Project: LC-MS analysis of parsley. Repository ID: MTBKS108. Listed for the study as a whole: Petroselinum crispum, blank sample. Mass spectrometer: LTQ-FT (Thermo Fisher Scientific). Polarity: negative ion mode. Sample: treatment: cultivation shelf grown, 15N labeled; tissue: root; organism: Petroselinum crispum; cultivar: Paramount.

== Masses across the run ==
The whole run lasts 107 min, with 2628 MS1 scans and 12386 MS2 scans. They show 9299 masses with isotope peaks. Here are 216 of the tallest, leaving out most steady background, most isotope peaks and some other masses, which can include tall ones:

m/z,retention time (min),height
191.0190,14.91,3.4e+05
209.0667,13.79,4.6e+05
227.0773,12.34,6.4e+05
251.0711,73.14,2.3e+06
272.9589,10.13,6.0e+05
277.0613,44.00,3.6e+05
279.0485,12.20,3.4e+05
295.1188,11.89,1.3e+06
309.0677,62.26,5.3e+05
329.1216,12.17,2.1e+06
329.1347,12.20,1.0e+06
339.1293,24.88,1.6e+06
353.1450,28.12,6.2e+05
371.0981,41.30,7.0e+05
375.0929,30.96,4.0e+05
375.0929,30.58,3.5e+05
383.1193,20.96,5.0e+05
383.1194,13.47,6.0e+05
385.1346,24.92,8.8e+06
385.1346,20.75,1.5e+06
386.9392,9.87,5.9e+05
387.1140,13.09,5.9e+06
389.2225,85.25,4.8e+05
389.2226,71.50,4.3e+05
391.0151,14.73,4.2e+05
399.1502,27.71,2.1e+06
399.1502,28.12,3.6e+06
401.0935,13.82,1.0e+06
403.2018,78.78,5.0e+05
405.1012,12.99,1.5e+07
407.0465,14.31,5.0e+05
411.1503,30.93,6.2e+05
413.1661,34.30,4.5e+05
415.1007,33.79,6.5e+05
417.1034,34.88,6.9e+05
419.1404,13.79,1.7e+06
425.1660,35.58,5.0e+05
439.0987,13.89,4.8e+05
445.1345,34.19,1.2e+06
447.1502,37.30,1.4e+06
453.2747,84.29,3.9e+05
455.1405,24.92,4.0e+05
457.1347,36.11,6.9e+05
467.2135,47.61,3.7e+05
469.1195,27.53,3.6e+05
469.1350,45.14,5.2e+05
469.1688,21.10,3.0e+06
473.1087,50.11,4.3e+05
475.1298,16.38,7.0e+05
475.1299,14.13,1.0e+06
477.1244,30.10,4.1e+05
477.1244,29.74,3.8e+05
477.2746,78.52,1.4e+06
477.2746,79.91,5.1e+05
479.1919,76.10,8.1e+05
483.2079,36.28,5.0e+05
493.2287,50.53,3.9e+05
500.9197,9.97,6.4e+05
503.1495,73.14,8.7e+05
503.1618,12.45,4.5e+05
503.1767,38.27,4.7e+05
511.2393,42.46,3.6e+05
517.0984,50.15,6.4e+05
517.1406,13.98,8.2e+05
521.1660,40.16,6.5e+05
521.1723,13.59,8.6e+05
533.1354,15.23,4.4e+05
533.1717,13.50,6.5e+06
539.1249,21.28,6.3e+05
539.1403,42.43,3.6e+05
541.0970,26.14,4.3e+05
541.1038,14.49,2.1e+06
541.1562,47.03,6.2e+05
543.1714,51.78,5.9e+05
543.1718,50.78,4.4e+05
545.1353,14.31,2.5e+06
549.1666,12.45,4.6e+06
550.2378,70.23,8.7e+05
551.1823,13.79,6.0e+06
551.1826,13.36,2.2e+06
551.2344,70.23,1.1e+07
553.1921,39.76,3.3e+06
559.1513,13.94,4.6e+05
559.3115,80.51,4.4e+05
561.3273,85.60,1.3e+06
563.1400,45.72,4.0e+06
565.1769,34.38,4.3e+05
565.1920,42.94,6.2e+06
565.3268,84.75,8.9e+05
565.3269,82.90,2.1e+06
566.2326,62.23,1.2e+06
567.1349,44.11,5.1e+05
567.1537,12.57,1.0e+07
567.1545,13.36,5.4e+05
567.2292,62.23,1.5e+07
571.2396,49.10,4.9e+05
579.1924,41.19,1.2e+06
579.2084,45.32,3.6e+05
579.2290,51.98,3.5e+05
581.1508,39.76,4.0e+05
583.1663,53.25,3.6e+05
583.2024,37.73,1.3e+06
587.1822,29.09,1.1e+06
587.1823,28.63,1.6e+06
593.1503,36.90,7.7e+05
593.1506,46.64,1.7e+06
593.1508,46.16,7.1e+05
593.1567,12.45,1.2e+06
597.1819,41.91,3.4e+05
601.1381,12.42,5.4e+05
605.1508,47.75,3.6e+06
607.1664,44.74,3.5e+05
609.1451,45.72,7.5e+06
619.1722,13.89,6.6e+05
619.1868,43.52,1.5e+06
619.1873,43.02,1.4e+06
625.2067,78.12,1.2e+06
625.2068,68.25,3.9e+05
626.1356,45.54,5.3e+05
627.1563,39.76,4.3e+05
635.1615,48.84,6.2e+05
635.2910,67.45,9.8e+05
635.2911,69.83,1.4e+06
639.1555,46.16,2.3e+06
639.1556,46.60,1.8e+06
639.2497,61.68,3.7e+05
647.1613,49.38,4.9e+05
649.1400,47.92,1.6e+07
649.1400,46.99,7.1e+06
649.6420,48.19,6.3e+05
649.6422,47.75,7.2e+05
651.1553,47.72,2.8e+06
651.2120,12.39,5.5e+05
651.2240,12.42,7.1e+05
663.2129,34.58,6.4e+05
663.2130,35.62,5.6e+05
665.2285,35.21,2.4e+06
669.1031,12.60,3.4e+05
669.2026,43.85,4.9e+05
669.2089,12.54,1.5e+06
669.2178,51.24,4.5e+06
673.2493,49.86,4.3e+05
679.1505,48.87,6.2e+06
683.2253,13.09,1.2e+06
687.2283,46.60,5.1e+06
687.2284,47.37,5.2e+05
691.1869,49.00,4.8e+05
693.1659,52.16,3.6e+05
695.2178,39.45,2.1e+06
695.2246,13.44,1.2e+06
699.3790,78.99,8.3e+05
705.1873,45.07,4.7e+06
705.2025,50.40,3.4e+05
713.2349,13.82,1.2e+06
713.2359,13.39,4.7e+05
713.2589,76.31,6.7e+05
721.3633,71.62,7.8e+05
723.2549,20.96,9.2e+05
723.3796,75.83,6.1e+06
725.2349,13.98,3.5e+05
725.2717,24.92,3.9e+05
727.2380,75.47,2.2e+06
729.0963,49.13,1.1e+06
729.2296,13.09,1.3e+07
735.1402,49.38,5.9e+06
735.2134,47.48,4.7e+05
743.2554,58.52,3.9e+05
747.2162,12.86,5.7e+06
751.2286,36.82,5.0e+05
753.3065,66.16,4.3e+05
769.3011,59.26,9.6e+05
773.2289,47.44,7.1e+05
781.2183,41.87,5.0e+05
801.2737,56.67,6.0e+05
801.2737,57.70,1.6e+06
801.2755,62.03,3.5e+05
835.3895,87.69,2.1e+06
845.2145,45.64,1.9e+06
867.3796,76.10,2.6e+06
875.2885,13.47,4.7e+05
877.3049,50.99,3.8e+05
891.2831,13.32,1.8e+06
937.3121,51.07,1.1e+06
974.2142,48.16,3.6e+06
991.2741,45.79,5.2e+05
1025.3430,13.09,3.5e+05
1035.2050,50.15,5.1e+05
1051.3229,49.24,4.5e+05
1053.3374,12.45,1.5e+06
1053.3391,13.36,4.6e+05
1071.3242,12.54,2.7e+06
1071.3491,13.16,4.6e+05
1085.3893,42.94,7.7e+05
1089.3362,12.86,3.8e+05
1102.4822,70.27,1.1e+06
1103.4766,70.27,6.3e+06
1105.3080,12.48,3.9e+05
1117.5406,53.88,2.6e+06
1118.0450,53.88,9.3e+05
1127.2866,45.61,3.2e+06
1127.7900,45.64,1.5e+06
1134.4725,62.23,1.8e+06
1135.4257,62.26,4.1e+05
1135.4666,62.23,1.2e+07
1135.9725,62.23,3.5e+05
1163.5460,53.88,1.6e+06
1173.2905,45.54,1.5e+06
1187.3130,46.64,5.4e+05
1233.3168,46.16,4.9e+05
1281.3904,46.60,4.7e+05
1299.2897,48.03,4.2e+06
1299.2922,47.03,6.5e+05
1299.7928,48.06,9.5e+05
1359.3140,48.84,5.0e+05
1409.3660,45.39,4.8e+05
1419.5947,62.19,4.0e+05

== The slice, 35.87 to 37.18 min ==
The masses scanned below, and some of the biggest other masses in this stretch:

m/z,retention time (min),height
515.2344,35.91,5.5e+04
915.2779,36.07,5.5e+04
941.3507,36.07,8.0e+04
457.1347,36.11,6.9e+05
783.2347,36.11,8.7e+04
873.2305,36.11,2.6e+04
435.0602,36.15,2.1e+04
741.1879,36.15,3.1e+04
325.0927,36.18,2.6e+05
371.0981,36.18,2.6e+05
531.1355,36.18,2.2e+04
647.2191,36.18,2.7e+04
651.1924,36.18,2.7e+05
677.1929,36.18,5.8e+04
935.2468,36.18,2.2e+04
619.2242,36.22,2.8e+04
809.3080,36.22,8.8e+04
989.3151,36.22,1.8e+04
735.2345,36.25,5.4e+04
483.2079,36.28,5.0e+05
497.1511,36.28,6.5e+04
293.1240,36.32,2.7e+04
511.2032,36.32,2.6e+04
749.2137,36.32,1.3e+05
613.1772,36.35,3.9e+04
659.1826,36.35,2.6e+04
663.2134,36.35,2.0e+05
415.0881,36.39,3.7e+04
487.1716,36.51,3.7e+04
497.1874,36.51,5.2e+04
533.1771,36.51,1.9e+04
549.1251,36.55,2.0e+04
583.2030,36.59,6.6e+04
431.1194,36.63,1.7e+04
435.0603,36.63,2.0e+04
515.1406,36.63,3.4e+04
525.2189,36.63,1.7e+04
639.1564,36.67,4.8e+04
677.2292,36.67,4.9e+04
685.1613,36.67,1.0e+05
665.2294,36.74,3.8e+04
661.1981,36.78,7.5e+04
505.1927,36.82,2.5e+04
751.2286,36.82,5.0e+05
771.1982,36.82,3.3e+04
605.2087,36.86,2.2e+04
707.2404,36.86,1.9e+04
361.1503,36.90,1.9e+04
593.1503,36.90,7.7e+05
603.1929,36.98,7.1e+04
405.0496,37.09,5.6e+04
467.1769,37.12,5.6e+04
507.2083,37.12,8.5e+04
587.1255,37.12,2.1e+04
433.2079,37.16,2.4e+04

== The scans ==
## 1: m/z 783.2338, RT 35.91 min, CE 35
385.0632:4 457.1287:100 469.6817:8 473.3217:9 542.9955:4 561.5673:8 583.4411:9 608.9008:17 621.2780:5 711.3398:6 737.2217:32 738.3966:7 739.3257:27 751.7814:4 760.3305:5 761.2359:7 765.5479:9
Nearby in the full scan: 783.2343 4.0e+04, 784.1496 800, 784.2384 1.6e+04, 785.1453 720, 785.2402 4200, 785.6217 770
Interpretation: Tentative composition C35H43O20-.

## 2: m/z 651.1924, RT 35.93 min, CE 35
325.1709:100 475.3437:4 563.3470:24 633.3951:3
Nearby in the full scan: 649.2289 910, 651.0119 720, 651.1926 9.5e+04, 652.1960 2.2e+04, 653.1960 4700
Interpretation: Tentative composition C30H35O16-. This scan alone may not settle the call. Some main peaks are unassigned, so the spectrum may be mixed.

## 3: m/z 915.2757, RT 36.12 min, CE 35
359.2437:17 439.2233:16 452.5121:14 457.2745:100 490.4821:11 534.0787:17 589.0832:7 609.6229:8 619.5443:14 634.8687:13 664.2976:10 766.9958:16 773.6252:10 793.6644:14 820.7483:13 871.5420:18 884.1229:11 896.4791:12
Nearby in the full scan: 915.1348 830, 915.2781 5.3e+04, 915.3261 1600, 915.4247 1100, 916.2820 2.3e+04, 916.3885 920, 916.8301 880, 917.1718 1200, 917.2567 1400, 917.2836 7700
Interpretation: Tentative composition C40H51O24-. Some main peaks are unassigned, so the spectrum may be mixed.

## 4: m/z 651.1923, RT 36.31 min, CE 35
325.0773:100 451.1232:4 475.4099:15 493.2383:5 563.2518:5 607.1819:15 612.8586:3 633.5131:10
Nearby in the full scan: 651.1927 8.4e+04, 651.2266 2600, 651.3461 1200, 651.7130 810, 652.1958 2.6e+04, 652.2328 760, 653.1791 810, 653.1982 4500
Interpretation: Tentative composition C30H35O16-.
Annotated peaks: 325.0773 = C11H17O11-; 451.1232 = C21H23O11-

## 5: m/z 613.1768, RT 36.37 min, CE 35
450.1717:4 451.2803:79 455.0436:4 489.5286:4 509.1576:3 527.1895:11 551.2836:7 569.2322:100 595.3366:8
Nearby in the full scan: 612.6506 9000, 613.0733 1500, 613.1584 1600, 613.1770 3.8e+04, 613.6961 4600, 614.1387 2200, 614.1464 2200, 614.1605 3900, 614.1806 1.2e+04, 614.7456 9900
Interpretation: Tentative composition C27H33O16-. Another ion of the same compound would help confirm this. Some main peaks are unassigned, so the spectrum may be mixed.

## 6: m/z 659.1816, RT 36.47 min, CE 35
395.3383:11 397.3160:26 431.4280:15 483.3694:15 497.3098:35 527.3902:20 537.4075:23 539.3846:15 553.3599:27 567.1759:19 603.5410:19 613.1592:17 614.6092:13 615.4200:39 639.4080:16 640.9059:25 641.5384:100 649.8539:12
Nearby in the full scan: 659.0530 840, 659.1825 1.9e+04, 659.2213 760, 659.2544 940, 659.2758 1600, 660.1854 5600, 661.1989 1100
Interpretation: Tentative composition C28H35O18-. Some main peaks are unassigned, so the spectrum may be mixed.

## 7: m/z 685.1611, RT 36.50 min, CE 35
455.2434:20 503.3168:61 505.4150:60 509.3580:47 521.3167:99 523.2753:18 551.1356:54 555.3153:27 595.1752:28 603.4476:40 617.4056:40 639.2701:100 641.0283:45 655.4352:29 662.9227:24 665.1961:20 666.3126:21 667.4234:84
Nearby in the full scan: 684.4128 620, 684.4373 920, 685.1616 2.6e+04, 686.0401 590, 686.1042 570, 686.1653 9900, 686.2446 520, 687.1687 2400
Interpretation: Tentative composition C29H33O19-. Some main peaks are unassigned, so the spectrum may be mixed.

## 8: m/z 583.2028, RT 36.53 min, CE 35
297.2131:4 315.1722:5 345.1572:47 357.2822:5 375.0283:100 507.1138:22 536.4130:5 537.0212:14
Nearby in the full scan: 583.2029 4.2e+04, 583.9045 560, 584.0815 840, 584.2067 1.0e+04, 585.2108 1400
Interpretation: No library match. No confident formula.

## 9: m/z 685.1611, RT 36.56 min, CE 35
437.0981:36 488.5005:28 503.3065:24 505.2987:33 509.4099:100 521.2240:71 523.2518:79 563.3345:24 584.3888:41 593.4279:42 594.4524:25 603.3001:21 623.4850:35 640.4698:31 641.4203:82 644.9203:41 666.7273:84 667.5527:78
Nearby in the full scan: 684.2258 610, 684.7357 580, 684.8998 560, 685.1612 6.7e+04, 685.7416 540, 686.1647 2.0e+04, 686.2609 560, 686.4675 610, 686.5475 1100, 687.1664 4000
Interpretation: Tentative composition C29H33O19-. Some main peaks are unassigned, so the spectrum may be mixed.

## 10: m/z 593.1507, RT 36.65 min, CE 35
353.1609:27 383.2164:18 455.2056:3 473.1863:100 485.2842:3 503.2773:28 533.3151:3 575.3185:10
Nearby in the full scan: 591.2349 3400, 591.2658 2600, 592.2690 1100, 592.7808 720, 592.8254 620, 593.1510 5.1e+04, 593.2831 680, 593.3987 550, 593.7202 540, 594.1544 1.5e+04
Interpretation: Tentative composition C27H29O15-. This scan alone may not settle the call.

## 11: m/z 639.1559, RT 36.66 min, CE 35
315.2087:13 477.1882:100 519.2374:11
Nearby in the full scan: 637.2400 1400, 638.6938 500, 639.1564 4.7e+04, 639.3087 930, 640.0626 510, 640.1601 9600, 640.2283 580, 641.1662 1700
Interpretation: Tentative composition C28H31O17-. Another ion of the same compound would help confirm this. Some main peaks are unassigned, so the spectrum may be mixed.

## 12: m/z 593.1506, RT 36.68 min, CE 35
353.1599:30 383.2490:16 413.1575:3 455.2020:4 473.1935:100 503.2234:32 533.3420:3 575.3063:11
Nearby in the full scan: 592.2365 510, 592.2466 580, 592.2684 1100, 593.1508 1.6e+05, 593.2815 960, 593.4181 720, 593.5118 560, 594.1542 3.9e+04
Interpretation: Tentative composition C27H29O15-. This scan alone may not settle the call. Some main peaks are unassigned, so the spectrum may be mixed.

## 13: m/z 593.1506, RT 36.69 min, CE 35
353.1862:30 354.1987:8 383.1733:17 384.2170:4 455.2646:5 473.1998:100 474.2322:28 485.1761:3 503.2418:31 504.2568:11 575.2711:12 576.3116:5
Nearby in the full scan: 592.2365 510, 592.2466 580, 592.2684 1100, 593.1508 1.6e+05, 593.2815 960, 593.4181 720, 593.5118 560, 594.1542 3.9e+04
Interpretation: Tentative composition C27H29O15-. This scan alone may not settle the call. Some main peaks are unassigned, so the spectrum may be mixed.

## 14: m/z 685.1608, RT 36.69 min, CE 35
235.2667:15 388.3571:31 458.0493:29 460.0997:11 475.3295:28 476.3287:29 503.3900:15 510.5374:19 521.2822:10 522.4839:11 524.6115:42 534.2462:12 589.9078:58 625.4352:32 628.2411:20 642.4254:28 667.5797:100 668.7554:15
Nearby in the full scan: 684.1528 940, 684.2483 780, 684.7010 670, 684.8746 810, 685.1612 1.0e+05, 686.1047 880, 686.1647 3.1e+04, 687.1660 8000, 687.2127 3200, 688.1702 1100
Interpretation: Tentative composition C29H33O19-. Some main peaks are unassigned, so the spectrum may be mixed.

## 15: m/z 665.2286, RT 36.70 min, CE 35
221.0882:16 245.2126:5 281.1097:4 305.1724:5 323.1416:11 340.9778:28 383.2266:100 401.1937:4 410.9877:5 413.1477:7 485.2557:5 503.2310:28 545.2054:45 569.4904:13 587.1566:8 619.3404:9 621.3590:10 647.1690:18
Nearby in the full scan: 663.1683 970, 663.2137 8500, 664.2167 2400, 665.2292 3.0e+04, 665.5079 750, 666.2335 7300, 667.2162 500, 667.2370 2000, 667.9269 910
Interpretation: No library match. Tentative formulas, best first: C39H35F2N2O4S- 0.28.

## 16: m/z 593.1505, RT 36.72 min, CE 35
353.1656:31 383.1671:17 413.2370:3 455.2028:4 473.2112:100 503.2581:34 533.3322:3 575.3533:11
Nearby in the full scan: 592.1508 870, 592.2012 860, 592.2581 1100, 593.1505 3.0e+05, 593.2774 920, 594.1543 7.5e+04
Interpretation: Tentative composition C27H29O15-. This scan alone may not settle the call. Some main peaks are unassigned, so the spectrum may be mixed.

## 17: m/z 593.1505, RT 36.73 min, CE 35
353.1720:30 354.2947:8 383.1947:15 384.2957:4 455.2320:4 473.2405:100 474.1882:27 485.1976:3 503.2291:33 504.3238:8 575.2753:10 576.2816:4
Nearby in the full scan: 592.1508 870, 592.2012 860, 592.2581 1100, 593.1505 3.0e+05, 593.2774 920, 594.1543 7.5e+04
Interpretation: Tentative composition C27H29O15-. This scan alone may not settle the call. Some main peaks are unassigned, so the spectrum may be mixed.

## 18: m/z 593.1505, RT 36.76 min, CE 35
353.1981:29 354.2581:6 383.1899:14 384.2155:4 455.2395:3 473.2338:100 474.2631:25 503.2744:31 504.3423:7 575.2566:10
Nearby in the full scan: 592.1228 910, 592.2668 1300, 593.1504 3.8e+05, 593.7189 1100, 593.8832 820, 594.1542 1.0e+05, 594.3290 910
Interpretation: Tentative composition C27H29O15-. This scan alone may not settle the call. Some main peaks are unassigned, so the spectrum may be mixed.

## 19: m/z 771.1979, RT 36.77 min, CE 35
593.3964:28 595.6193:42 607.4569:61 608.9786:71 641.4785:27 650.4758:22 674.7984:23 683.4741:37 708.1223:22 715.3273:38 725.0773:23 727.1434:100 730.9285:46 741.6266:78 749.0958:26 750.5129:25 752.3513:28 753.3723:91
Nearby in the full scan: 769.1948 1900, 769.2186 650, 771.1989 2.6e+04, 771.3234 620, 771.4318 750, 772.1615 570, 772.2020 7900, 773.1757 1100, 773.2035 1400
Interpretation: Tentative composition C33H39O21-. Some main peaks are unassigned, so the spectrum may be mixed.

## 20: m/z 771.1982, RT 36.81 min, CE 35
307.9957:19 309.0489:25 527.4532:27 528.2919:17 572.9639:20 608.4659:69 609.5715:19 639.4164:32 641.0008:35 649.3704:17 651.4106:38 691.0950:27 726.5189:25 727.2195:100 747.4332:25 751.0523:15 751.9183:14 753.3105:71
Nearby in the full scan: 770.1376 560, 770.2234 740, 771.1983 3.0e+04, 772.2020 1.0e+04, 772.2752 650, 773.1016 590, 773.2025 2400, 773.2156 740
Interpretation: Tentative composition C33H39O21-. Some main peaks are unassigned, so the spectrum may be mixed.

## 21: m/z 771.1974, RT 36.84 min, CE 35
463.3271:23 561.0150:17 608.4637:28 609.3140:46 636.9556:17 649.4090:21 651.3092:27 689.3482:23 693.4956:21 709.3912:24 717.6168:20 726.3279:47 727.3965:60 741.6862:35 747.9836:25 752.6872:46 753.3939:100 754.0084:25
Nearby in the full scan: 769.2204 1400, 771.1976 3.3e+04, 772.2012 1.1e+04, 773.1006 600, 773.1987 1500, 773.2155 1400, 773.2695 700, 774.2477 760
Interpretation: Tentative composition C33H39O21-. This scan alone may not settle the call. Some main peaks are unassigned, so the spectrum may be mixed.

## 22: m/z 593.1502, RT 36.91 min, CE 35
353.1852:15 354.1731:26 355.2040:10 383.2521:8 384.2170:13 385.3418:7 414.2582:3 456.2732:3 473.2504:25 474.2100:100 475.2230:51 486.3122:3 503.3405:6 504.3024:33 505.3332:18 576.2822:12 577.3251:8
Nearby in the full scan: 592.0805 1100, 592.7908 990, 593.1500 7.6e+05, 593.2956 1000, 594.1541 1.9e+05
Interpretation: Tentative composition C27H29O15-. This scan alone may not settle the call. Some main peaks are unassigned, so the spectrum may be mixed.

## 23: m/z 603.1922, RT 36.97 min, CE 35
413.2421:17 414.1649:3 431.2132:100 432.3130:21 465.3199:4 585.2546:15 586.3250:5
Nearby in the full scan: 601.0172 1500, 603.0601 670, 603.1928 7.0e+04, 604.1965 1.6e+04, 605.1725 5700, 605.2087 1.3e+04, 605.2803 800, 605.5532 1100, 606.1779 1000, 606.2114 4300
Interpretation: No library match. Tentative formulas, best first: C20H36N4O15P- 0.34.

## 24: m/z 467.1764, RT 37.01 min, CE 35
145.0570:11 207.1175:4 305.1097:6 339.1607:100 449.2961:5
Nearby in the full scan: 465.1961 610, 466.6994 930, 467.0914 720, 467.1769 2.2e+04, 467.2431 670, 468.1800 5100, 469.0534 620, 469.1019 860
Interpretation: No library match. Tentative formulas, best first: C24H27N4O4S- 0.15.

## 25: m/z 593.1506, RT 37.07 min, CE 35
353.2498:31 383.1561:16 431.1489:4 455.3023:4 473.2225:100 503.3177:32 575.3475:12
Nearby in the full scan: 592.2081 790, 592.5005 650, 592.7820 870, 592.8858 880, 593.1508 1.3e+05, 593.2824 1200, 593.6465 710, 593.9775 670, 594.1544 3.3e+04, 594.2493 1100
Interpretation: Tentative composition C27H29O15-. Some main peaks are unassigned, so the spectrum may be mixed.

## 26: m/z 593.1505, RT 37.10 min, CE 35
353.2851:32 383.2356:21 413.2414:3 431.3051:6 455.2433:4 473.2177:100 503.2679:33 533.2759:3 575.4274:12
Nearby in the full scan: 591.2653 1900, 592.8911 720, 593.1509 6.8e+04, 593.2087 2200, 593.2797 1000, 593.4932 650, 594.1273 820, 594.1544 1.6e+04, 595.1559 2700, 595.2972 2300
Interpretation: Tentative composition C27H29O15-. This scan alone may not settle the call. Some main peaks are unassigned, so the spectrum may be mixed.

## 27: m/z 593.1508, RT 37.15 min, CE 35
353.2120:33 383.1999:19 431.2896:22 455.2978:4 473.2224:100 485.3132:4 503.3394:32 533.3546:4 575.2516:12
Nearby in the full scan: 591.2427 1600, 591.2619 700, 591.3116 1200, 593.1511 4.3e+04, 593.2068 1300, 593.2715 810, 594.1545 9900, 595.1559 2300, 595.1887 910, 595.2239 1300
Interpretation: Tentative composition C27H29O15-. This scan alone may not settle the call. Some main peaks are unassigned, so the spectrum may be mixed.

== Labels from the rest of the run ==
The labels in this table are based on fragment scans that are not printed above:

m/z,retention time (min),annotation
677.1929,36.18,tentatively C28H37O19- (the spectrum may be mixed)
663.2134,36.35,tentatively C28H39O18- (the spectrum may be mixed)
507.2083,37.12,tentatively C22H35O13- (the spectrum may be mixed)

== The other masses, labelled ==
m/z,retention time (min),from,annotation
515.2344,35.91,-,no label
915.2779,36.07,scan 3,tentatively C40H51O24- (the spectrum may be mixed)
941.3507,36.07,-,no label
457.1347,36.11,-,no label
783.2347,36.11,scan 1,tentatively C35H43O20-
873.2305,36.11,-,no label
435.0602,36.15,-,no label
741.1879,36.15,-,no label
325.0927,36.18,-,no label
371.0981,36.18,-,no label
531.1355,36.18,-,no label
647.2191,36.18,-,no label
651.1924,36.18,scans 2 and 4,tentatively C30H35O16- (the spectrum may be mixed)
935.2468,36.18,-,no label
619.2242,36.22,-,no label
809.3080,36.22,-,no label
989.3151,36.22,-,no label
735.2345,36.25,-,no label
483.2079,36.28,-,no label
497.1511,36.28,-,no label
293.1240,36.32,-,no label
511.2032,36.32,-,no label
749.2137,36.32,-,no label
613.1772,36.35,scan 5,tentatively C27H33O16- (the spectrum may be mixed)
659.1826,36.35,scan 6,tentatively C28H35O18- (the spectrum may be mixed)
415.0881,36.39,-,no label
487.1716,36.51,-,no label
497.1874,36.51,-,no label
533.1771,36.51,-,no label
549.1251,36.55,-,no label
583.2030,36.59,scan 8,no label
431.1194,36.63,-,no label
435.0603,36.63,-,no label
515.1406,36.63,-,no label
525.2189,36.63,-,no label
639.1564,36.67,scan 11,tentatively C28H31O17- (the spectrum may be mixed)
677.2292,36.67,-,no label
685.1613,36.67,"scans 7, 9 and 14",tentatively C29H33O19- (the spectrum may be mixed)
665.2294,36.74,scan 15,no label
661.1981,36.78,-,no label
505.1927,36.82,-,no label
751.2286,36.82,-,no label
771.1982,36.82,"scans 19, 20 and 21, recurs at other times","tentatively C33H39O21- (the spectrum may be mixed) (perhaps background, or a peak's tail)"
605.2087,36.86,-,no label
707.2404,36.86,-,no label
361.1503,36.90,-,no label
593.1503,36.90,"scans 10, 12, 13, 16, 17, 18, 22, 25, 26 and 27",tentatively C27H29O15-
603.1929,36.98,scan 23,no label
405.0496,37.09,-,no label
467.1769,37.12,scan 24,no label
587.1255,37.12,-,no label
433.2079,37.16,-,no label